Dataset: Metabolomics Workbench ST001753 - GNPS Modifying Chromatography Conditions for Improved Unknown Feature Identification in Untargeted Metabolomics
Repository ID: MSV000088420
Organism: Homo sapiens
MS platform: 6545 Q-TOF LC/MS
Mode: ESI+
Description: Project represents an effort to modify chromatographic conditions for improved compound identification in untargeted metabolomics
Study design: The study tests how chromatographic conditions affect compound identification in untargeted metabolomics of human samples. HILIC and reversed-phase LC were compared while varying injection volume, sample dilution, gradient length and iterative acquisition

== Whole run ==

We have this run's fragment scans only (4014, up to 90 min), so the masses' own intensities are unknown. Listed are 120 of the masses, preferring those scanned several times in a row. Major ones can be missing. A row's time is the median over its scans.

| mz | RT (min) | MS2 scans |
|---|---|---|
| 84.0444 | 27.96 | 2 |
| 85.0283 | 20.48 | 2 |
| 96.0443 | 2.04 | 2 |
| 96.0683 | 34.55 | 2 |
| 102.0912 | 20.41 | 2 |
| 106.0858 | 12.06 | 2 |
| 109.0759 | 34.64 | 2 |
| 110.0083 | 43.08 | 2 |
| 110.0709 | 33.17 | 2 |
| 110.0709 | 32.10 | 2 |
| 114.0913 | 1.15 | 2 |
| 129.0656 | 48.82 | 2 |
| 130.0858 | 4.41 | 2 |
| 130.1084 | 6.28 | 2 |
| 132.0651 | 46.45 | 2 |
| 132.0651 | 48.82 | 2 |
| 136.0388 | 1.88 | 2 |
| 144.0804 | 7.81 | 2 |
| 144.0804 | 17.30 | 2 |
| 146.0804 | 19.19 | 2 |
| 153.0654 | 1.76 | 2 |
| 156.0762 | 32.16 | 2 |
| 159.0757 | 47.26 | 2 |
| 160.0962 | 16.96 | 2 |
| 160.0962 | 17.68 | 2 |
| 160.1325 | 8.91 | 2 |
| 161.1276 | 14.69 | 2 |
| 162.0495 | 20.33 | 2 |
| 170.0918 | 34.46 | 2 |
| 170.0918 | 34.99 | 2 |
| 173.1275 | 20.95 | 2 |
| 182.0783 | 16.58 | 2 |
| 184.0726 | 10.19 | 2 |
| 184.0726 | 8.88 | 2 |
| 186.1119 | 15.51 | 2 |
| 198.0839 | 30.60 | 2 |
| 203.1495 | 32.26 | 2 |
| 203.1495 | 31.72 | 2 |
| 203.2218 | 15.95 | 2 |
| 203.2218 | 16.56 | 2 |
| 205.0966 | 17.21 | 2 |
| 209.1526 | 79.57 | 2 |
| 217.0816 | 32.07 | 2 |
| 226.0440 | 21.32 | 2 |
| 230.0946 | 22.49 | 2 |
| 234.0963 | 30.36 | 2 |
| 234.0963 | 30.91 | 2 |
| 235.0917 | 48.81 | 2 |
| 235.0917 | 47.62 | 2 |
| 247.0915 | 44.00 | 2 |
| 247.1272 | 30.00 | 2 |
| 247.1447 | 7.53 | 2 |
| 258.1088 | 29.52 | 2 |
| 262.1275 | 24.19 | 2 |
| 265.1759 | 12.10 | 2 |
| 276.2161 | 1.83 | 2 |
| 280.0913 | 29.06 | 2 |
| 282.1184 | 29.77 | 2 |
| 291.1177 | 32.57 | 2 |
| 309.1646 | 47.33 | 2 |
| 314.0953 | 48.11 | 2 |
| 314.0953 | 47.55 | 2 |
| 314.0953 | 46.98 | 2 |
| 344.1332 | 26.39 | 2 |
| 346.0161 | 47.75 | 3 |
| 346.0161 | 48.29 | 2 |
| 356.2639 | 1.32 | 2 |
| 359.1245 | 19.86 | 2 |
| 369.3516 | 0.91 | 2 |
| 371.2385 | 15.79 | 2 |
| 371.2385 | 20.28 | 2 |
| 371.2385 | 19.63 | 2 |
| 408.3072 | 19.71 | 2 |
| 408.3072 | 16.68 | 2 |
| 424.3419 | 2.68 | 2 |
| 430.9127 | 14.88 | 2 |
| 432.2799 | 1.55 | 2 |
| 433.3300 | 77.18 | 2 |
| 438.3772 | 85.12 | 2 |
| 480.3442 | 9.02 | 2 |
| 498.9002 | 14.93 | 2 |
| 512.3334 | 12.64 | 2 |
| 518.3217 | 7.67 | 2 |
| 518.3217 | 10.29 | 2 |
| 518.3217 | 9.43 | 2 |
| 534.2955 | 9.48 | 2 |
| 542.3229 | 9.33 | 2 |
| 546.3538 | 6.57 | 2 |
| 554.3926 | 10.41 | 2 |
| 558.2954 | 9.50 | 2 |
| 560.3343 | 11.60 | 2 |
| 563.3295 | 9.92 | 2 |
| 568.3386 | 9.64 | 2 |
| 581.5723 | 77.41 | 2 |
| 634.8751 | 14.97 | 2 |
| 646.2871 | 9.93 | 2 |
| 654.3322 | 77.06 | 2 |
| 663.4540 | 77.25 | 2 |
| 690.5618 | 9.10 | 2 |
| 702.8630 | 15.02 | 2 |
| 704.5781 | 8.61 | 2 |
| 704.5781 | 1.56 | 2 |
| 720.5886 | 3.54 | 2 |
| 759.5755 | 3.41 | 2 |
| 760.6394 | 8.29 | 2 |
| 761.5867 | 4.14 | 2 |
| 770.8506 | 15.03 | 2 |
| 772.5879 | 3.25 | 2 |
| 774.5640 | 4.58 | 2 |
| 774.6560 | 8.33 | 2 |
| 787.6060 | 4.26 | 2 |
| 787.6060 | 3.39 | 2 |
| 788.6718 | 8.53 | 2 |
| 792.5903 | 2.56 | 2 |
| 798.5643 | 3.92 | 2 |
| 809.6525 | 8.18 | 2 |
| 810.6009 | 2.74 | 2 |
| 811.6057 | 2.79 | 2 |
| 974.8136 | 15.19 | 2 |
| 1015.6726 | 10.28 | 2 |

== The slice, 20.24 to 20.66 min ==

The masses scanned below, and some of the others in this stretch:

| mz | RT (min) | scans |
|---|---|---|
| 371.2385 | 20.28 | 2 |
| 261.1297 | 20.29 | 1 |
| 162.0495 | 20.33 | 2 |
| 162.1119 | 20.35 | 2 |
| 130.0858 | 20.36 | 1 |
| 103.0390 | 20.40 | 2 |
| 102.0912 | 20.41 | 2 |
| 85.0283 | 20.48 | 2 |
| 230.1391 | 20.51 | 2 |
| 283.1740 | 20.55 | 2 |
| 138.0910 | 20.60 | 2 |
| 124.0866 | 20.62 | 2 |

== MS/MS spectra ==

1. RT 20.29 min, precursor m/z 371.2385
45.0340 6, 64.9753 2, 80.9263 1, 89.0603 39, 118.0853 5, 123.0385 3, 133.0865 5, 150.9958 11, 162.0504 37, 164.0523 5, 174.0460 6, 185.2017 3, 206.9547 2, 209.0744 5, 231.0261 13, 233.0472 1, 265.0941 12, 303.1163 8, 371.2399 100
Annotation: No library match. No formula scored well. Low-mass fragments fit 133.0865 C6H13O3+, 118.0853 C5H12NO2+, 89.0603 C4H9O2+, 45.0340 C2H5O+.

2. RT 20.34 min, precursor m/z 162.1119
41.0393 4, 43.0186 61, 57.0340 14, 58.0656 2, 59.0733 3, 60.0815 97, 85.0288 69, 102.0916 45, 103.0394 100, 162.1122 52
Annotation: Ion formula C7H16NO3+; adduct and structure open. Class: Organonitrogen compounds.
Assigned peaks: 162.1122 precursor; 103.0394 C4H7O3+ (loss of C3H9N); 102.0916 C5H12NO+ (loss of C2H4O2); 85.0288 C4H5O2+; 60.0815 C3H10N+; 57.0340 C3H5O+; 43.0186 C2H3O+

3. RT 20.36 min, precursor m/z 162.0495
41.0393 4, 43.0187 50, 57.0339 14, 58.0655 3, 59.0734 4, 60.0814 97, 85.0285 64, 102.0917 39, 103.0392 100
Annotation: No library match. No formula scored well.

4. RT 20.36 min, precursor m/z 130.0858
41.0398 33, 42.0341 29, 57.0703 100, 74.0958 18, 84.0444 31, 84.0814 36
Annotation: Likely formula C6H11NO2 ([M+H]+, ion C6H12NO2+).
Possible structures for C6H11NO2 [M+H]+ (probability): 0.21 Pipecolic acid, O=C(O)C1CCCCN1; 0.03 2-imino-4-methylpentanoic acid, CC(C)CC(=N)C(=O)O; 0.76 not listed
Assigned peaks: 84.0814 C5H10N+ (loss of CH2O2); 84.0444 C4H6NO+ (loss of C2H6O); 74.0958 C4H12N+ (loss of C2O2); 57.0703 C4H9+ (loss of C2H3NO2); 42.0341 C2H4N+ (loss of C4H8O2)

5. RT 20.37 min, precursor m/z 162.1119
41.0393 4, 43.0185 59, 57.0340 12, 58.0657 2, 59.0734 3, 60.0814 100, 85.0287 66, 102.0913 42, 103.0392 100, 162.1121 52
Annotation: Ion formula C7H16NO3+; adduct and structure open. Class: Organonitrogen compounds.
Assigned peaks: 162.1121 precursor; 103.0392 C4H7O3+ (loss of C3H9N); 102.0913 C5H12NO+ (loss of C2H4O2); 85.0287 C4H5O2+; 60.0814 C3H10N+; 57.0340 C3H5O+; 43.0185 C2H3O+

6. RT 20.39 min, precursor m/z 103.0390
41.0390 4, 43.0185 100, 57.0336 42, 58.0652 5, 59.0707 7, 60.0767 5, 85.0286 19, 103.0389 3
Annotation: Ion formula C4H7O3+; adduct and structure open. May be an in-source fragment.
Assigned peaks: 103.0389 precursor; 85.0286 C4H5O2+ (loss of H2O); 57.0336 C3H5O+ (loss of CH2O2); 43.0185 C2H3O+ (loss of C2H4O2); 41.0390 C3H5+ (loss of CH2O3)

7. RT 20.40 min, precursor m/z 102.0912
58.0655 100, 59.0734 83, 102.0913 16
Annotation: Ion formula C5H12NO+; adduct and structure open. May be an in-source fragment.
Assigned peaks: 102.0913 precursor; 58.0655 C3H8N+ (loss of C2H4O)

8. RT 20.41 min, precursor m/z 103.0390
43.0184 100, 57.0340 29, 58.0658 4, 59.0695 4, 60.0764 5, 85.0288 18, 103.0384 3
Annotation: Ion formula C4H7O3+; adduct and structure open. May be an in-source fragment.
Assigned peaks: 103.0384 precursor; 85.0288 C4H5O2+ (loss of H2O); 57.0340 C3H5O+ (loss of CH2O2); 43.0184 C2H3O+ (loss of C2H4O2)

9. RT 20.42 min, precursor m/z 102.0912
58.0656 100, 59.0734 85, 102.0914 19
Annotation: Ion formula C5H12NO+; adduct and structure open. May be an in-source fragment.
Assigned peaks: 102.0914 precursor; 58.0656 C3H8N+ (loss of C2H4O)

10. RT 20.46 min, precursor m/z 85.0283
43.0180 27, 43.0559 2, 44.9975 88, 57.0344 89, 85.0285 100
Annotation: Ion formula C4H5O2+; adduct and structure open. Another ion of the same compound would help confirm this.
Assigned peaks: 85.0285 precursor; 44.9975 CHO2+ (loss of C3H4); 43.0180 C2H3O+ (loss of C2H2O)

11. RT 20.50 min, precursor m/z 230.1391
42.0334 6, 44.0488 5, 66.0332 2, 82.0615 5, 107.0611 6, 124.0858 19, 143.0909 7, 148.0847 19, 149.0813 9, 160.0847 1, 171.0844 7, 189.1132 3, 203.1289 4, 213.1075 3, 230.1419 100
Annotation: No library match. No formula scored well. Precursor loses HCN to 203.1289. Low-mass fragments fit 66.0332 C4H4N+, 44.0488 C2H6N+, 42.0334 C2H4N+.

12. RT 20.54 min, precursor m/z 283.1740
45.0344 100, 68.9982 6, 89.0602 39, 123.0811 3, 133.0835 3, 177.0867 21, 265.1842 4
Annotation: Best structure, with high confidence: Hexaethylene glycol, OCCOCCOCCOCCOCCOCCO (C12H26O7, [M+H]+). Class: Organooxygen compounds.
Possible structures for C12H26O7 [M+H]+ (probability): 0.96 Hexaethylene glycol, OCCOCCOCCOCCOCCOCCO; 0.04 not listed
Assigned peaks: 89.0602 C4H9O2+ (*CCOCCO); 45.0344 C2H5O+

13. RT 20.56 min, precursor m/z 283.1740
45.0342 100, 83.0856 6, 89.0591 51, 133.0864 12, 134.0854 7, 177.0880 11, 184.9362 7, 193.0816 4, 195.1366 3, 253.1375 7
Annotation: Best structure, with high confidence: Hexaethylene glycol, OCCOCCOCCOCCOCCOCCO (C12H26O7, [M+H]+). Class: Organooxygen compounds.
Possible structures for C12H26O7 [M+H]+ (probability): 0.95 Hexaethylene glycol, OCCOCCOCCOCCOCCOCCO; 0.05 not listed
Assigned peaks: 133.0864 C6H13O3+ (*CCOCCOCCO); 89.0591 C4H9O2+ (*CCOCCO); 83.0856 C6H11+; 45.0342 C2H5O+

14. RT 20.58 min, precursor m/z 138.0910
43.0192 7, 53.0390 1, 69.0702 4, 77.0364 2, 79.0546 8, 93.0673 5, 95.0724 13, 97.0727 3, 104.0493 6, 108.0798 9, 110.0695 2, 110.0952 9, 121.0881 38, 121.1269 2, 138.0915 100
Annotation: Likely formula C8H11NO ([M+H]+, ion C8H12NO+).
Possible structures (probability): 0.25 2,4,6-Trimethylpyridine 1-oxide, Cc1cc(C)[n+]([O-])c(C)c1 as [M+H]+; 0.13 1-hydroxy-2,4,5-trimethylpyridin-1-ium, Cc1cc(C)[n+](O)cc1C as [M]+; 0.09 1-hydroxy-2,3,6-trimethylpyridin-1-ium, Cc1ccc(C)[n+](O)c1C as [M]+; 0.07 1-hydroxy-2,3,4-trimethylpyridin-1-ium, Cc1cc[n+](O)c(C)c1C as [M]+; 0.04 2,3,5-trimethyl-1-oxidopyridin-1-ium, Cc1cc(C)c(C)[n+]([O-])c1 as [M+H]+; 0.42 not listed
Assigned peaks: 138.0915 precursor; 121.0881 C8H11N+•; 108.0798 C7H10N+ (loss of CH2O); 104.0493 C7H6N+; 79.0546 C6H7+ (loss of C2H5NO); 69.0702 C5H9+ (loss of C3H3NO)

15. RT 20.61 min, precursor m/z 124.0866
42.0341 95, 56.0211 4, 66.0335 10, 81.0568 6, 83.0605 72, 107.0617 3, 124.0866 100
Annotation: Ion formula C6H10N3+; adduct and structure open.
Assigned peaks: 124.0866 precursor; 83.0605 C4H7N2+ (loss of C2H3N); 66.0335 C4H4N+ (loss of C2H6N2); 42.0341 C2H4N+ (loss of C4H6N2)

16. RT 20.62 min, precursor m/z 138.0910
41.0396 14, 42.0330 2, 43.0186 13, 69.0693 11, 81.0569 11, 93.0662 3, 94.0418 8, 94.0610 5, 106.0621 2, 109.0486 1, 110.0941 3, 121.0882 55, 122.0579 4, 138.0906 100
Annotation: Ion formula C8H12NO+; adduct and structure open.
Possible structures (probability): 0.17 2,4,6-Trimethylpyridine 1-oxide, Cc1cc(C)[n+]([O-])c(C)c1 as [M+H]+; 0.09 1-hydroxy-3,4,5-trimethylpyridin-1-ium, Cc1c[n+](O)cc(C)c1C as [M]+; 0.09 1-hydroxy-2,3,4-trimethylpyridin-1-ium, Cc1cc[n+](O)c(C)c1C as [M]+; 0.08 1-hydroxy-2,3,6-trimethylpyridin-1-ium, Cc1ccc(C)[n+](O)c1C as [M]+; 0.04 2,4,5-trimethyl-1-oxidopyridin-1-ium, Cc1cc(C)[n+]([O-])cc1C as [M+H]+; 0.53 not listed
Assigned peaks: 138.0906 precursor; 121.0882 C8H11N+•; 94.0418 C6H6O+•; 69.0693 C5H9+ (loss of C3H3NO); 43.0186 C2H3O+ (loss of C6H9N)

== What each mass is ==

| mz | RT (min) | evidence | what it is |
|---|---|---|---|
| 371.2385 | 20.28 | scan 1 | unknown |
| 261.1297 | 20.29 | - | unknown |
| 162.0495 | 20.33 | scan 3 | unknown |
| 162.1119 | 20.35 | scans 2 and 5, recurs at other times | C7H16NO3+ (perhaps background, or a peak's tail) |
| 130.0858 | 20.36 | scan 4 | probably C6H11NO2 [M+H]+ |
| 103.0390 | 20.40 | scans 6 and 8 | C4H7O3+ |
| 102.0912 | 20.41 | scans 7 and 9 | C5H12NO+ |
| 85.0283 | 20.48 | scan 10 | probably C4H5O2+ |
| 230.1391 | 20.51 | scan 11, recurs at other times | unknown (perhaps background, or a peak's tail) |
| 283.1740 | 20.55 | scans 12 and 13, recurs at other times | Hexaethylene glycol, C12H26O7 [M+H]+, usually a lab contaminant (perhaps background, or a peak's tail) |
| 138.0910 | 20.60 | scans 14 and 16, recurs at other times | probably C8H11NO [M+H]+ (perhaps background, or a peak's tail) |
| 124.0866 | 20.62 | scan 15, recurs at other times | C6H10N3+ (perhaps background, or a peak's tail) |